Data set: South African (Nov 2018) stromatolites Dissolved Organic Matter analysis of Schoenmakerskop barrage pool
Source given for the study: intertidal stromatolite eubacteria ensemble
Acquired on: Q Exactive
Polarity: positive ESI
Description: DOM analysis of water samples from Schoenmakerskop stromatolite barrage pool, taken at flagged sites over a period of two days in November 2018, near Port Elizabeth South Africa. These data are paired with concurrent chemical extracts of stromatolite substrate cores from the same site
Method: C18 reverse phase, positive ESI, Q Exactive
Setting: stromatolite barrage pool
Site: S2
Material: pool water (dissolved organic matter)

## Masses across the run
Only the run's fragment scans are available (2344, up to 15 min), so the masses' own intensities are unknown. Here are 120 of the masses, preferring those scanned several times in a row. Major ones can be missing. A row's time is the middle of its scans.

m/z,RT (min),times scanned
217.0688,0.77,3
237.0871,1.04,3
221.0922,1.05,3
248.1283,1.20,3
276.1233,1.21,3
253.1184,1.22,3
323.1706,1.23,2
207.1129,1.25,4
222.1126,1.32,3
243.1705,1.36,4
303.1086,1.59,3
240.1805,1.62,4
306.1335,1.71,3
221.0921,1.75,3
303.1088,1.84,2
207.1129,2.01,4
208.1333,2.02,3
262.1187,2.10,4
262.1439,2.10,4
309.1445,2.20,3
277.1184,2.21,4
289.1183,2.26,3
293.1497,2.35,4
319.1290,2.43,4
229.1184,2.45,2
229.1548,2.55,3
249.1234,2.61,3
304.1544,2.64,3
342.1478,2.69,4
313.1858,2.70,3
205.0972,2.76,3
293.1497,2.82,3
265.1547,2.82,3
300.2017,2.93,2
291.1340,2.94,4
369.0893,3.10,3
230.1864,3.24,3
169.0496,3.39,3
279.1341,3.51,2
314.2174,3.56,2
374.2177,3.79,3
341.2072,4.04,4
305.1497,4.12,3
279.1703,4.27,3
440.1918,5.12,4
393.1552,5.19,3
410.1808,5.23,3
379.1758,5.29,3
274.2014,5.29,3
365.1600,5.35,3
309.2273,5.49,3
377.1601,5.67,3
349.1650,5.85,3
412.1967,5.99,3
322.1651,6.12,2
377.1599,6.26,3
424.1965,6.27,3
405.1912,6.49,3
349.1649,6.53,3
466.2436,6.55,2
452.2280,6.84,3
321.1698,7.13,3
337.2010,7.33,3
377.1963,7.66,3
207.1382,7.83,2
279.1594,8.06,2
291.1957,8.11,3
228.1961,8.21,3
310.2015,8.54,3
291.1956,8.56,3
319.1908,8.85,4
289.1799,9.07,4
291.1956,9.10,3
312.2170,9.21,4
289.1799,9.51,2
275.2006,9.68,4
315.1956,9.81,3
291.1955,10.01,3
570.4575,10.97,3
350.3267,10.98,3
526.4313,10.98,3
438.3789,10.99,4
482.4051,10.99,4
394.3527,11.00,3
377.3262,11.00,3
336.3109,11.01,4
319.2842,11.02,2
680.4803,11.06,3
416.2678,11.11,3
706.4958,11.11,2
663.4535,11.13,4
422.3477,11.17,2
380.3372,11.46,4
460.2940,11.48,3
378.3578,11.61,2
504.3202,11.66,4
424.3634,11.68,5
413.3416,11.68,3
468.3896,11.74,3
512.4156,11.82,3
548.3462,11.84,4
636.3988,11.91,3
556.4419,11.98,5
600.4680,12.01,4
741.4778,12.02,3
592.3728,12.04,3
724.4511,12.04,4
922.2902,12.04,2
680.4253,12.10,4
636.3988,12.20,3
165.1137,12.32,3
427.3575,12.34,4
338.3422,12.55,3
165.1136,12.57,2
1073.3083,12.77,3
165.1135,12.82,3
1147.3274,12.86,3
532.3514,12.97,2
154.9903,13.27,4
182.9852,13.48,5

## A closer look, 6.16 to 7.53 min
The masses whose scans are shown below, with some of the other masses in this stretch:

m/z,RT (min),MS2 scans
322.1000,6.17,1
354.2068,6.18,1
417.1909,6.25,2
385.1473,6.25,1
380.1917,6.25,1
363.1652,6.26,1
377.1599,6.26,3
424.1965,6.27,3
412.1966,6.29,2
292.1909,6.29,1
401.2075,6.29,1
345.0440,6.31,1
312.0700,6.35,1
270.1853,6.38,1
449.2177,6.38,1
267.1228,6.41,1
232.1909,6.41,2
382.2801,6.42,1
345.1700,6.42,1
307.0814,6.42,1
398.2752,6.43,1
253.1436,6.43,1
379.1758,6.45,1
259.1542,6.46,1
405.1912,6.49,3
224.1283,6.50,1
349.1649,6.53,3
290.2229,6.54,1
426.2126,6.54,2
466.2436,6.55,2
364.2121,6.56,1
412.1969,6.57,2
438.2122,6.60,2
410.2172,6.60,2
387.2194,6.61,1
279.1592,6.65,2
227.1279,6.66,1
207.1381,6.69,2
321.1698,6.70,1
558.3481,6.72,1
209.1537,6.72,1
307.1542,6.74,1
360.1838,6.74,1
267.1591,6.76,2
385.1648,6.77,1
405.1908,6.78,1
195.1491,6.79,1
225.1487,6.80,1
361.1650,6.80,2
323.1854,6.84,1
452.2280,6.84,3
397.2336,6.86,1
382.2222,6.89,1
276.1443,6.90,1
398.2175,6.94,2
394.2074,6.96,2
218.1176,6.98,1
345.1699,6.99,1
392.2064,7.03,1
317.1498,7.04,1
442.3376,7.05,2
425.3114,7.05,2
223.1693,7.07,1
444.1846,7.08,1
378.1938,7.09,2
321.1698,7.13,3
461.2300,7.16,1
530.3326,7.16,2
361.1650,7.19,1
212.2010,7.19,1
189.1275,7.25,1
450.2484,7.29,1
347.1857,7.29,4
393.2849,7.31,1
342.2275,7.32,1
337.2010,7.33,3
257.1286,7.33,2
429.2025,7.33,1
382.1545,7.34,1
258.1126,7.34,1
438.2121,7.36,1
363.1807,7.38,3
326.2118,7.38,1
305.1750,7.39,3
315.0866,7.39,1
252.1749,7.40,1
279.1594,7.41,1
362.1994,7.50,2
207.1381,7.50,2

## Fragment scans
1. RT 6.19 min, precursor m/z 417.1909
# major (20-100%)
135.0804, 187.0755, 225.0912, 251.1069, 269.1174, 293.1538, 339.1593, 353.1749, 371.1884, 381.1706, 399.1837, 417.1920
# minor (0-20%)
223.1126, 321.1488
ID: Ion formula C23H29O7+; adduct and structure open.
Peaks:
135.0804 C9H11O+
187.0755 C12H11O2+
223.1126 C16H15O+ (loss of C7H14O6)
225.0912 C15H13O2+ (loss of C8H16O5)
251.1069 C17H15O2+ (loss of C6H14O5)
269.1174 C17H17O3+ (loss of C6H12O4)
293.1538 C20H21O2+ (loss of C3H8O5)
321.1488 C21H21O3+
339.1593 C21H23O4+ (loss of C2H6O3)
353.1749 C22H25O4+ (loss of CH2O2 + H2O)
417.1920 C23H29O7+ (precursor)

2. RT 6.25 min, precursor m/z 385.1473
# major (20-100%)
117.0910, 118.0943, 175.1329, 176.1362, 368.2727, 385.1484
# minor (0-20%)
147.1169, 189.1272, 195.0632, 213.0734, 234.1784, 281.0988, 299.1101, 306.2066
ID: Tentatively CC(O)CC(=O)OC(C)CC(=O)OC(C)CC(=O)OC(C)CC(=O)O (C16H26O9, [M+Na]+).
Peaks:
117.0910 C6H13O2+
147.1169 C11H15+
175.1329 C9H19O3+
189.1272 C13H17O+
195.0632 C8H12NaO4+ (loss of C8H14O5)
213.0734 C8H14NaO5+ (loss of C8H12O4)
281.0988 C12H18NaO6+ (loss of C4H8O3)
299.1101 C12H20NaO7+ (loss of C4H6O2)
385.1484 C16H26NaO9+ (precursor)
Possible structures for C16H26O9 [M+Na]+ (probability):
CC(O)CC(=O)OC(C)CC(=O)OC(C)CC(=O)OC(C)CC(=O)O 0.56
CCC(O)C(=O)OC(CC)C(=O)OC(CC)C(=O)OC(CC)C(=O)O 0.04
other 0.40

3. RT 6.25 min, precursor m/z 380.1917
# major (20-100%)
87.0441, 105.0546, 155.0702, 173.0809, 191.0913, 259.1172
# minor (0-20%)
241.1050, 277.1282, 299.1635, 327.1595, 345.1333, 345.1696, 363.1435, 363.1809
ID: Appears at about the same time as scan 2, and together they fit one molecule, C16H26O9, as [M+Na]+ there and [M+NH4]+ here. Tentatively CC(O)CC(=O)OC(C)CC(=O)OC(C)CC(=O)OC(C)CC(=O)O (C16H26O9, [M+NH4]+).
Peaks:
87.0441 C4H7O2+
105.0546 C4H9O3+
155.0702 C8H11O3+
173.0809 C8H13O4+
191.0913 C8H15O5+ (loss of C8H15NO4)
259.1172 C12H19O6+ (loss of C4H11NO3)
277.1282 C12H21O7+ (loss of C4H9NO2)
Possible structures for C16H26O9 [M+NH4]+ (probability):
CC(O)CC(=O)OC(C)CC(=O)OC(C)CC(=O)OC(C)CC(=O)O 0.70
other 0.30

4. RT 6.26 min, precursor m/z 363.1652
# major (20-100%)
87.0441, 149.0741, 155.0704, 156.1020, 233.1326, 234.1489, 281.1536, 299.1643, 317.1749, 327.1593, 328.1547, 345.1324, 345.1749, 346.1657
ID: Elutes with scan 2, and together they fit one molecule, C16H26O9, as [M+Na]+ there and [M+H]+ here. The ion is then C16H27O9+.

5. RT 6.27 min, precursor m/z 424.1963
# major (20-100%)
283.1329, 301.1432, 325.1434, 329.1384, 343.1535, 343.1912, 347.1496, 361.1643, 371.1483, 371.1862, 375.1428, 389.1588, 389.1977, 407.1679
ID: Ion C21H30NO8+, likely [M+NH4]+ of C21H26O8; structure open.
Peaks:
283.1329 C18H19O3+
301.1432 C18H21O4+ (loss of C3H9NO4)
325.1434 C20H21O4+
329.1384 C19H21O5+
343.1535 C20H23O5+
347.1496 C19H23O6+ (loss of C2H7NO2)
361.1643 C20H25O6+ (loss of CH5NO2)
371.1483 C21H23O6+ (loss of 2 H2O + NH3)
375.1428 C20H23O7+
389.1588 C21H25O7+ (loss of H2O + NH3)

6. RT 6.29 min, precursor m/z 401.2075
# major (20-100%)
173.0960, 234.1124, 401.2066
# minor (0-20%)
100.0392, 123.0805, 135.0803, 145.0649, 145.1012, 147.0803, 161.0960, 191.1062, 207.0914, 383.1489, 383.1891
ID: Ion formula probably C22H29N2O5+.
Peaks:
100.0392 C4H6NO2+
135.0803 C9H11O+
145.1012 C11H13+
147.0803 C10H11O+
161.0960 C11H13O+
173.0960 C12H13O+
207.0914 C14H11N2+ (loss of C8H18O5)
234.1124 C13H16NO3+ (loss of C9H13NO2)
401.2066 C22H29N2O5+ (precursor)

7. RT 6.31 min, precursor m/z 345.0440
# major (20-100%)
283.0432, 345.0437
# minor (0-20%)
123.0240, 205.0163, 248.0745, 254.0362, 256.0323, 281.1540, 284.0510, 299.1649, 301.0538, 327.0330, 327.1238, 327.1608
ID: Ion C17H11ClFN2O3+, likely [M+H]+ of C17H10ClFN2O3; structure open.
Peaks:
123.0240 C7H4FO+
205.0163 C10H6ClN2O+ (loss of C7H5FO2)
248.0745 C16H9FN2+•
254.0362 C15H9ClNO+ (loss of C2H2FNO2)
256.0323 C15H8ClFN+ (loss of C2H3NO3)
283.0432 C16H9ClFN2+ (loss of CH2O3)
284.0510 C16H10ClFN2+•
301.0538 C16H11ClFN2O+ (loss of CO2)
327.0330 C17H9ClFN2O2+ (loss of H2O)
345.0437 C17H11ClFN2O3+ (precursor)
Possible structures for C17H10ClFN2O3 [M+H]+ (probability):
O=C(c1ccccc1F)c1cc(Cl)ccc1-n1cncc1C(=O)O (in silico) 0.06
O=C(c1ccccc1F)c1cc(Cl)ccc1-n1ccnc1C(=O)O (in silico) 0.05
other 0.89

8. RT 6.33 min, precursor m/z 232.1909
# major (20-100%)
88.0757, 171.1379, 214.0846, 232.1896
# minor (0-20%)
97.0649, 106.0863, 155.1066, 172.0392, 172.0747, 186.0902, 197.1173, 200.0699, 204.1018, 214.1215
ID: Ion C12H26NO3+, likely [M+H]+ of C12H25NO3; structure open.
Peaks:
88.0757 C4H10NO+ (loss of C8H16O2)
97.0649 C6H9O+
106.0863 C4H12NO2+ (loss of C8H14O)
155.1066 C9H15O2+
171.1379 C10H19O2+ (loss of C2H7NO)
232.1896 C12H26NO3+ (precursor)
Possible structures for C12H25NO3 [M+H]+ (probability):
N,N-bis(2-hydroxyethyl)octanamide, CCCCCCCC(=O)N(CCO)CCO 0.38
other 0.62

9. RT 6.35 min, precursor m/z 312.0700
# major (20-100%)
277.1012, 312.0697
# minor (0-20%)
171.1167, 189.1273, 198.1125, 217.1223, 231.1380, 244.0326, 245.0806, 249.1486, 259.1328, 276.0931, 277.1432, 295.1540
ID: Tentatively Fc1ccccc1C1=NCc2nccn2-c2ccc(Cl)cc21 or a related isomer (C17H11ClFN3, [M+H]+).

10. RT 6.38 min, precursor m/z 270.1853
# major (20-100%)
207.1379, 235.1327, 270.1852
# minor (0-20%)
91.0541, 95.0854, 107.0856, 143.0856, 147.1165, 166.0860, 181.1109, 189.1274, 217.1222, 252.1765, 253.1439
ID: Fragments with one fitting formula: 147.1165 C11H15+, 143.0856 C11H11+, 107.0856 C8H11+, 95.0854 C7H11+, 91.0541 C7H7+.

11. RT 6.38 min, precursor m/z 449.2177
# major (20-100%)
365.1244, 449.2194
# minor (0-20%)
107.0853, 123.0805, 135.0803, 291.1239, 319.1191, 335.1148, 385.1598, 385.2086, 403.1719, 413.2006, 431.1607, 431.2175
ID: Ion formula probably C24H33O8+. This scan alone may not settle the call.

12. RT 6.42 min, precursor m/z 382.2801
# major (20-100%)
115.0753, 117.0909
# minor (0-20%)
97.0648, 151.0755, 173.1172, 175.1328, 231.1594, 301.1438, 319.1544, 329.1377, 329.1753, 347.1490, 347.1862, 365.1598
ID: Ion C18H40NO7+, likely [M+NH4]+ of C18H36O7; structure open. This scan alone may not settle the call.
Peaks:
97.0648 C6H9O+
115.0753 C6H11O2+
117.0909 C6H13O2+
151.0755 C9H11O2+
173.1172 C9H17O3+
175.1328 C9H19O3+

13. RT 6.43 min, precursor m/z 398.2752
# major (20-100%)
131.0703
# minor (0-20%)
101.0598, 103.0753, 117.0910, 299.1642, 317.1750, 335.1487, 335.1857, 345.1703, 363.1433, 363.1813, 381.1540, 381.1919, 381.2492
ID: Ion C18H40NO8+, likely [M+NH4]+ of C18H36O8; structure open.
Peaks:
101.0598 C5H9O2+
103.0753 C5H11O2+
117.0910 C6H13O2+
131.0703 C6H11O3+
381.2492 C18H37O8+ (loss of NH3)
Possible structures for C18H36O8 [M+NH4]+ (probability):
CC(O)COC(C)COC(C)COC(C)COC(C)COC(C)C(=O)O (in silico) 0.13
CC(O)COC(C)COC(C)COC(C)C(=O)OC(C)COC(C)CO 0.04
other 0.83

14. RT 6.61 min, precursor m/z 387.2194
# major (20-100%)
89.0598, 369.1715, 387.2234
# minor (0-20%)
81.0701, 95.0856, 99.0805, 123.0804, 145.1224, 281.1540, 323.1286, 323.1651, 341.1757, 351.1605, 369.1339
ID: Fragments with one fitting formula: 145.1224 C8H17O2+, 123.0804 C8H11O+, 99.0805 C6H11O+, 95.0856 C7H11+, 89.0598 C4H9O2+, 81.0701 C6H9+. Commonly read as 89.0598 (polyethylene glycol unit), though other structures fit.

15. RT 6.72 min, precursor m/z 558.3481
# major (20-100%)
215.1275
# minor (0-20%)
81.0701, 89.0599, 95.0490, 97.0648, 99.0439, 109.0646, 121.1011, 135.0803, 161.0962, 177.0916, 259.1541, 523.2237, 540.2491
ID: Ion C25H52NO12+, likely [M+NH4]+ of C25H48O12; structure open. This scan alone may not settle the call.
Peaks:
81.0701 C6H9+
89.0599 C4H9O2+
95.0490 C6H7O+
97.0648 C6H9O+
99.0439 C5H7O2+
109.0646 C7H9O+
135.0803 C9H11O+
161.0962 C11H13O+
177.0916 C11H13O2+
215.1275 C11H19O4+
259.1541 C13H23O5+
Possible structures for C25H48O12 [M+NH4]+ (probability):
O=C(O)CCCCCCCC(=O)OCCOCCOCCOCCOCCOCCOCCOCCO (in silico) 0.10
O=C(CCCCCCCC(=O)OCCOCCOCCOCCO)OCCOCCOCCOCCO (in silico) 0.07
other 0.83

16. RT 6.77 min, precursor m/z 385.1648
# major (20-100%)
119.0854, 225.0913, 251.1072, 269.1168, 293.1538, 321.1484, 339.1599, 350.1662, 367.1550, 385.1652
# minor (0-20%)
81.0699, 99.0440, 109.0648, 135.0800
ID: Ion formula C22H25O6+; adduct and structure open.
Peaks:
81.0699 C6H9+
99.0440 C5H7O2+
109.0648 C7H9O+
119.0854 C9H11+
135.0800 C9H11O+
225.0913 C15H13O2+ (loss of C7H12O4)
251.1072 C17H15O2+ (loss of C5H10O4)
269.1168 C17H17O3+ (loss of C5H8O3)
293.1538 C20H21O2+ (loss of C2H4O4)
321.1484 C21H21O3+ (loss of CH2O2 + H2O)
339.1599 C21H23O4+ (loss of CH2O2)
385.1652 C22H25O6+ (precursor)

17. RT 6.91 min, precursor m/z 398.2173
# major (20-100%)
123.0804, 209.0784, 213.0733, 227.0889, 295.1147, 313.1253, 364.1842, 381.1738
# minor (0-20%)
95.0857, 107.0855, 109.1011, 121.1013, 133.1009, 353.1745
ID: Ion formula C20H32NO7+; adduct and structure open. This scan alone may not settle the call.

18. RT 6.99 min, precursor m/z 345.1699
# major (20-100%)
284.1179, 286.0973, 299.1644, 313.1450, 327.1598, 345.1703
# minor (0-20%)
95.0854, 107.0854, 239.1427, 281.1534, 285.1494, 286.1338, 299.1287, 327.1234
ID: Ion formula C20H25O5+; adduct and structure open.

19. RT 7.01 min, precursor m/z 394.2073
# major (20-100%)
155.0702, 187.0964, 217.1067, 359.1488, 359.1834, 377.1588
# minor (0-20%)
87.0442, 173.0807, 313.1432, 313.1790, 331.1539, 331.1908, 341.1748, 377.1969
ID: Ion formula probably C17H32NO9+. Another ion of the same compound would help confirm this.
Peaks:
87.0442 C4H7O2+
155.0702 C8H11O3+
173.0807 C8H13O4+
187.0964 C9H15O4+
217.1067 C10H17O5+ (loss of C7H15NO4)

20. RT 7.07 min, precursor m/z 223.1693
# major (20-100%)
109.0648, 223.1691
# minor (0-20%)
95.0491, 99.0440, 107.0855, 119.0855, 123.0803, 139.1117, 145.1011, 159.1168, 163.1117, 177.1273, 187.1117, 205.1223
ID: Ion C14H23O2+, likely [M+H]+ of C14H22O2; structure open.
Peaks:
95.0491 C6H7O+ (loss of C8H16O)
99.0440 C5H7O2+ (loss of C9H16)
107.0855 C8H11+ (loss of C6H12O2)
109.0648 C7H9O+ (loss of C7H14O)
119.0855 C9H11+ (loss of C5H12O2)
123.0803 C8H11O+ (loss of C6H12O)
139.1117 C9H15O+ (loss of C5H8O)
145.1011 C11H13+
159.1168 C12H15+
163.1117 C11H15O+ (loss of C3H8O)
177.1273 C12H17O+ (loss of C2H6O)
223.1691 C14H23O2+ (precursor)

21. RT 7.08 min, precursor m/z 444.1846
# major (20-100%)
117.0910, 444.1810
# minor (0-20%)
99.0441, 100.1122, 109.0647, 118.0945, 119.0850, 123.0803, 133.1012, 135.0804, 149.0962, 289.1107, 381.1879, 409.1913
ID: Fragments with one fitting formula: 149.0962 C10H13O+, 135.0804 C9H11O+, 133.1012 C10H13+, 123.0803 C8H11O+, 119.0850 C9H11+, 117.0910 C6H13O2+, 109.0647 C7H9O+, 100.1122 C6H14N+, 99.0441 C5H7O2+.

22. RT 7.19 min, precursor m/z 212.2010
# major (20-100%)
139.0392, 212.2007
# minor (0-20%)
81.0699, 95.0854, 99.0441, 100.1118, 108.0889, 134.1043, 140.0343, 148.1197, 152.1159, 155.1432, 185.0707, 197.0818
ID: Ion formula probably C13H26NO+.

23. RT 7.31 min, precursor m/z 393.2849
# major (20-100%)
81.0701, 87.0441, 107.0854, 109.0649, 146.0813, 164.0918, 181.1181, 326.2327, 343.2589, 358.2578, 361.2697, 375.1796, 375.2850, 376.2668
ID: Fragments with one fitting formula: 164.0918 C6H14NO4+, 146.0813 C6H12NO3+, 109.0649 C7H9O+, 107.0854 C8H11+, 87.0441 C4H7O2+, 81.0701 C6H9+.

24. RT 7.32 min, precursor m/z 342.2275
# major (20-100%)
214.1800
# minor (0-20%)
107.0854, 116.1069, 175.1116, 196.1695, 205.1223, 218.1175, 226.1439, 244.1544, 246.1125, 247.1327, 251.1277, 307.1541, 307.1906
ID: Ion formula probably C18H32NO5+. This scan alone may not settle the call.
Peaks:
107.0854 C8H11+
175.1116 C12H15O+
196.1695 C12H22NO+ (loss of C6H10O4)
214.1800 C12H24NO2+ (loss of C6H8O3)
226.1439 C12H20NO3+ (loss of C6H12O2)
244.1544 C12H22NO4+ (loss of C6H10O)
247.1327 C15H19O3+
307.1906 C18H27O4+ (loss of H2O + NH3)

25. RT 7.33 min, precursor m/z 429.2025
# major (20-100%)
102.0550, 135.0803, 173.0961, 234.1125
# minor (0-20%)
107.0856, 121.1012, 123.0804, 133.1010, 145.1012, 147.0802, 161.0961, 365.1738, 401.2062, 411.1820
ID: Ion C23H29N2O6+, likely [M+H]+ of C23H28N2O6; structure open.
Peaks:
102.0550 C4H8NO2+
107.0856 C8H11+
123.0804 C8H11O+
133.1010 C10H13+
135.0803 C9H11O+
145.1012 C11H13+
147.0802 C10H11O+
161.0961 C11H13O+
173.0961 C12H13O+
234.1125 C13H16NO3+ (loss of C10H13NO3)
401.2062 C22H29N2O5+ (loss of CO)
Possible structures for C23H28N2O6 [M+H]+ (probability):
CC(C)(c1ccc(OCC(O)CNC=O)cc1)c1ccc(OCC2CNC(=O)O2)cc1 (in silico) 0.15
other 0.85

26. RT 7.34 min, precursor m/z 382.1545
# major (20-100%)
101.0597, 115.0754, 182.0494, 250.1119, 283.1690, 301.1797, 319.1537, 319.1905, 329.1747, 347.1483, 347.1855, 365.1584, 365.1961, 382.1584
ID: Losses from the precursor: C5H8O4 to 250.1119. Fragments with one fitting formula: 115.0754 C6H11O2+, 101.0597 C5H9O2+.

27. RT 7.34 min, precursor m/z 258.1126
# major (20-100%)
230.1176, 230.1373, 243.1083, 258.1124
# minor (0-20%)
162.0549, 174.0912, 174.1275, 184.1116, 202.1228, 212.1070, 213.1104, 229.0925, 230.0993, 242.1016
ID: Ion C15H16NO3+, likely [M+H]+ of C15H15NO3; structure open. This scan alone may not settle the call.
Peaks:
162.0549 C9H8NO2+ (loss of C6H8O)
174.0912 C11H12NO+ (loss of C4H4O2)
174.1275 C12H16N+ (loss of C3O3)
184.1116 C13H14N+ (loss of C2H2O3)
202.1228 C13H16NO+ (loss of C2O2)
212.1070 C14H14NO+ (loss of CH2O2)
230.1176 C14H16NO2+ (loss of CO)
258.1124 C15H16NO3+ (precursor)
Possible structures for C15H15NO3 [M+H]+ (probability):
COc1cc2c3c(c1)C(C)=CC(C)(C)N3C(=O)C2=O 0.15
3-(3-formyl-2,5-dimethylpyrrol-1-yl)-4-methylbenzoic acid, Cc1ccc(C(=O)O)cc1-n1c(C)cc(C=O)c1C 0.05
COc1ccc2c3c1C(=O)C(=O)N3C(C)(C)C=C2C 0.04
other 0.76

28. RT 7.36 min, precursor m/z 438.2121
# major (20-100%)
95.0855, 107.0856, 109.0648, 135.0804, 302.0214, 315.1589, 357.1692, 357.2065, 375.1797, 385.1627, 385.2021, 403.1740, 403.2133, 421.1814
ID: Ion C22H32NO8+, likely [M+NH4]+ of C22H28O8; structure open.
Peaks:
95.0855 C7H11+
107.0856 C8H11+
109.0648 C7H9O+
135.0804 C9H11O+
315.1589 C19H23O4+ (loss of C3H9NO4)
357.1692 C21H25O5+
375.1797 C21H27O6+ (loss of CH5NO2)
403.1740 C22H27O7+ (loss of H2O + NH3)

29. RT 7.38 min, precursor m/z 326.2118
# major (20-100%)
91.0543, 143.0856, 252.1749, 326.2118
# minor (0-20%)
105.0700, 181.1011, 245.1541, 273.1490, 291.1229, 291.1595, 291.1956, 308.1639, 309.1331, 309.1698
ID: Likely Norpropoxyphene, CCC(=O)OC(Cc1ccccc1)(c1ccccc1)C(C)CNC (C21H27NO2, [M+H]+).
Peaks:
91.0543 C7H7+ benzyl/tropylium
105.0700 C8H9+
143.0856 C11H11+ (loss of C10H17NO2)
181.1011 C14H13+ (loss of C7H15NO2)
245.1541 C16H21O2+ (loss of C5H7N)
252.1749 C18H22N+ (piece *C(Cc1ccccc1)(c1ccccc1)C(C)CNC)
326.2118 C21H28NO2+ (precursor)
Possible structures for C21H27NO2 [M+H]+ (probability):
Norpropoxyphene, CCC(=O)OC(Cc1ccccc1)(c1ccccc1)C(C)CNC 0.82
[3-(dimethylamino)-2-methyl-1,1-diphenylpropyl] propanoate, CCC(=O)OC(c1ccccc1)(c1ccccc1)C(C)CN(C)C 0.05
other 0.13

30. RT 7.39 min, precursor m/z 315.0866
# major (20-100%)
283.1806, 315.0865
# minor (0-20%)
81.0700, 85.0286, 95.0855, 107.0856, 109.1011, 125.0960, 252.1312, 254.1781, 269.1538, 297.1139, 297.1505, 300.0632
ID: Ion formula probably C17H15O6+.

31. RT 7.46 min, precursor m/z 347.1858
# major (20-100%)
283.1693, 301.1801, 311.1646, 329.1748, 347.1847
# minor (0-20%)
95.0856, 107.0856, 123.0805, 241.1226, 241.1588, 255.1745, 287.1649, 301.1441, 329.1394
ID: Ion formula C20H27O5+; adduct and structure open.
Peaks:
95.0856 C7H11+
107.0856 C8H11+
123.0805 C8H11O+
241.1226 C16H17O2+ (loss of C4H10O3)
241.1588 C17H21O+ (loss of C3H6O4)
255.1745 C18H23O+ (loss of C2H4O4)
283.1693 C19H23O2+ (loss of CH2O2 + H2O)
287.1649 C18H23O3+ (loss of C2H4O2)
301.1441 C18H21O4+ (loss of C2H6O)
301.1801 C19H25O3+ (loss of CH2O2)
311.1646 C20H23O3+ (loss of 2 H2O)
329.1748 C20H25O4+ (loss of H2O)
347.1847 C20H27O5+ (precursor)

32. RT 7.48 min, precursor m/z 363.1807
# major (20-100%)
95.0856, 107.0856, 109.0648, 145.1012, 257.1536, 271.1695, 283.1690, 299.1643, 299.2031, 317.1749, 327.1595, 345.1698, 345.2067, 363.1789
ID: Ion C20H27O6+, likely [M+H]+ of C20H26O6; structure open.
Peaks:
95.0856 C7H11+
107.0856 C8H11+
109.0648 C7H9O+
145.1012 C11H13+
257.1536 C17H21O2+ (loss of C3H6O4)
271.1695 C18H23O2+ (loss of C2H4O4)
283.1690 C19H23O2+ (loss of CH4O4)
299.1643 C19H23O3+ (loss of CH2O2 + H2O)
317.1749 C19H25O4+ (loss of CH2O2)
327.1595 C20H23O4+ (loss of 2 H2O)
345.1698 C20H25O5+ (loss of H2O)
363.1789 C20H27O6+ (precursor)

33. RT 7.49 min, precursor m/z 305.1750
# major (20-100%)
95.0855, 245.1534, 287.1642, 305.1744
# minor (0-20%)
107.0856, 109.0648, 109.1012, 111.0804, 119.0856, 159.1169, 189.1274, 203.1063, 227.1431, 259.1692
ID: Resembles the [M+H]+ spectrum of parthenolide (C=C1C(=O)OC2C1CCC(C)=CCCC1(C)OC21, m/z 249.1485); the precursor differs by +C3H4O. Ion C18H25O4+, neutral C18H24O4. Treat the relationship as a lead only.
Peaks:
95.0855 C7H11+
107.0856 C8H11+ (loss of C10H14O4)
109.0648 C7H9O+ (loss of C11H16O3)
109.1012 C8H13+ (loss of C10H12O4)
119.0856 C9H11+ (loss of C9H14O4)
159.1169 C12H15+ (loss of C6H10O4)
189.1274 C13H17O+ (loss of C5H8O3)
203.1063 C13H15O2+ (loss of C5H10O2)
227.1431 C16H19O+ (loss of C2H6O3)
245.1534 C16H21O2+ (loss of C2H4O2)
259.1692 C17H23O2+ (loss of CH2O2)
287.1642 C18H23O3+ (loss of H2O)
305.1744 C18H25O4+ (precursor)

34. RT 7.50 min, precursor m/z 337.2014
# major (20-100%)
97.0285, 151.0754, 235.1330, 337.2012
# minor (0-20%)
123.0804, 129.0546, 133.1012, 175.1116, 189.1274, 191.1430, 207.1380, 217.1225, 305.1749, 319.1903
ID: Ion C19H29O5+, likely [M+H]+ of C19H28O5; structure open.
Peaks:
97.0285 C5H5O2+
123.0804 C8H11O+
129.0546 C6H9O3+
133.1012 C10H13+
151.0754 C9H11O2+ (loss of C10H18O3)
175.1116 C12H15O+ (loss of C7H14O4)
189.1274 C13H17O+ (loss of C6H12O4)
191.1430 C13H19O+ (loss of C6H10O4)
207.1380 C13H19O2+ (loss of C6H10O3)
217.1225 C14H17O2+ (loss of C5H12O3)
235.1330 C14H19O3+ (loss of C5H10O2)
305.1749 C18H25O4+ (loss of CH4O)
319.1903 C19H27O4+ (loss of H2O)
337.2012 C19H29O5+ (precursor)

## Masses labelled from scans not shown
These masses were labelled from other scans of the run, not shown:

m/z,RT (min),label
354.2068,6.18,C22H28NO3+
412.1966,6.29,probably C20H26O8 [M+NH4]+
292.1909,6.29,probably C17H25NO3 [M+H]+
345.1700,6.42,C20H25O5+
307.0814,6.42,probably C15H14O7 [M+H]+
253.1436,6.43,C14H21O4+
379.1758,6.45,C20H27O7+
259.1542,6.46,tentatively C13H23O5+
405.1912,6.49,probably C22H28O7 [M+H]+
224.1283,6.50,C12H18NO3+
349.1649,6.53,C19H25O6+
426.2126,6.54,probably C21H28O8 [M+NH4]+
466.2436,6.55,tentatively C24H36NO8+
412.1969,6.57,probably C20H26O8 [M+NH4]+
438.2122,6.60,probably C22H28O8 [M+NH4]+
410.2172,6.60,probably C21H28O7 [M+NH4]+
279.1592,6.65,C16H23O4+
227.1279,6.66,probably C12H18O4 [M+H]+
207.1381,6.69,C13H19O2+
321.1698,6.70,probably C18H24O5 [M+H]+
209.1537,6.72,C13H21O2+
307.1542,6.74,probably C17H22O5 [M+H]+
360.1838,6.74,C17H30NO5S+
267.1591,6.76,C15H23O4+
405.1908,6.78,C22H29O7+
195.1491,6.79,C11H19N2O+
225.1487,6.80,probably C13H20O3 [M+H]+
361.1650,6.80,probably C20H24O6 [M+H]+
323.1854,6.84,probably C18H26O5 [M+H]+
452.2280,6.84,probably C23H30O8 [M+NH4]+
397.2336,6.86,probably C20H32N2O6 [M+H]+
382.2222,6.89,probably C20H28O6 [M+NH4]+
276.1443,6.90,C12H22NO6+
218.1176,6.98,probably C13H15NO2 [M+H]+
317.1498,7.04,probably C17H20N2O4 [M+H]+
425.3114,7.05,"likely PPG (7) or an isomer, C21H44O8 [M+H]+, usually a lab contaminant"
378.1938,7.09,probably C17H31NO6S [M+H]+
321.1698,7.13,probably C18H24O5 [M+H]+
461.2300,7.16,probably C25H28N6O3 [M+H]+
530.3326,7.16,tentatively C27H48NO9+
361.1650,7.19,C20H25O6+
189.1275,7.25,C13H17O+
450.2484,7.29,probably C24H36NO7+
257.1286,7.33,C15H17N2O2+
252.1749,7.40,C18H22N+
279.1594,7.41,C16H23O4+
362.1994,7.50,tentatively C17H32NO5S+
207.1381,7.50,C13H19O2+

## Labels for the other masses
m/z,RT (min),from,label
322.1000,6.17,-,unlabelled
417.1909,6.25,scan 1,C23H29O7+
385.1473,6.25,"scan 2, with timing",probably [M+Na]+ of the molecule that gives 380.1917 (C16H26O9)
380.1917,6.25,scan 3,"tentatively CC(O)CC(=O)OC(C)CC(=O)OC(C)CC(=O)OC(C)CC(=O)O, C16H26O9 [M+NH4]+"
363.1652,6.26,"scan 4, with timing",probably [M+H]+ of the molecule that gives 380.1917 (C16H26O9)
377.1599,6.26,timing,probably [M+H-H2O]+ of the molecule that gives 412.1966 (C20H26O8)
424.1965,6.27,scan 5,probably C21H26O8 [M+NH4]+
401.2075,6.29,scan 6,tentatively C22H29N2O5+
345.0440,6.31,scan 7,probably C17H10ClFN2O3 [M+H]+
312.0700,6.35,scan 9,"tentatively Fc1ccccc1C1=NCc2nccn2-c2ccc(Cl)cc21 or an isomer, C17H11ClFN3 [M+H]+"
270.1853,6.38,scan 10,unlabelled
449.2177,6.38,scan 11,tentatively C24H33O8+
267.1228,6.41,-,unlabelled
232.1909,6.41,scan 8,probably C12H25NO3 [M+H]+
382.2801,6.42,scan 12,probably C18H36O7 [M+NH4]+
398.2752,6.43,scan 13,probably C18H36O8 [M+NH4]+
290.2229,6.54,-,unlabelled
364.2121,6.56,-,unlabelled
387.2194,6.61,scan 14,unlabelled
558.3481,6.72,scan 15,probably C25H48O12 [M+NH4]+
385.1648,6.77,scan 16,C22H25O6+
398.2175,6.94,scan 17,probably C20H32NO7+
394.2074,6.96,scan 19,tentatively C17H32NO9+
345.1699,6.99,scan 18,probably C20H25O5+
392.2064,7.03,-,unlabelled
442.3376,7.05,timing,"probably [M+NH4]+ of the molecule that gives 425.3114 (likely PPG (7) or an isomer), usually a lab contaminant"
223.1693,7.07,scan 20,probably C14H22O2 [M+H]+
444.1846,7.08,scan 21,unlabelled
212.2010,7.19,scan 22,tentatively C13H26NO+
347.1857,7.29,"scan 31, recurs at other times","C20H27O5+ (perhaps background, or a peak's tail)"
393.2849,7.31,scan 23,unlabelled
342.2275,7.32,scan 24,tentatively C18H32NO5+
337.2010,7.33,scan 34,probably C19H28O5 [M+H]+
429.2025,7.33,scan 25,probably C23H28N2O6 [M+H]+
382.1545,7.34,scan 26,unlabelled
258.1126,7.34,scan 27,probably C15H15NO3 [M+H]+
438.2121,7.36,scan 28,probably C22H28O8 [M+NH4]+
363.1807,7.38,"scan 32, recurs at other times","probably C20H26O6 [M+H]+ (perhaps background, or a peak's tail)"
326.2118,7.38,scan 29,"likely Norpropoxyphene, C21H27NO2 [M+H]+"
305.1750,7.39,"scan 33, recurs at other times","probably C18H24O4 [M+H]+ (perhaps background, or a peak's tail)"
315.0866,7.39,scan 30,tentatively C17H15O6+

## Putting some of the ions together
- At 6.25 min, 3 masses probably come from one molecule, tentatively CC(O)CC(=O)OC(C)CC(=O)OC(C)CC(=O)OC(C)CC(=O)O (C16H26O9): 380.1917 [M+NH4]+, 363.1652 [M+H]+ and 385.1473 [M+Na]+.
- At 6.29 min, 2 masses probably come from one molecule, C20H26O8: 412.1966 [M+NH4]+ and 377.1599 [M+H-H2O]+.
- At 7.05 min, 2 masses probably come from one molecule, likely PPG (7) or an isomer (C21H44O8), usually a lab contaminant: 425.3114 [M+H]+ and 442.3376 [M+NH4]+.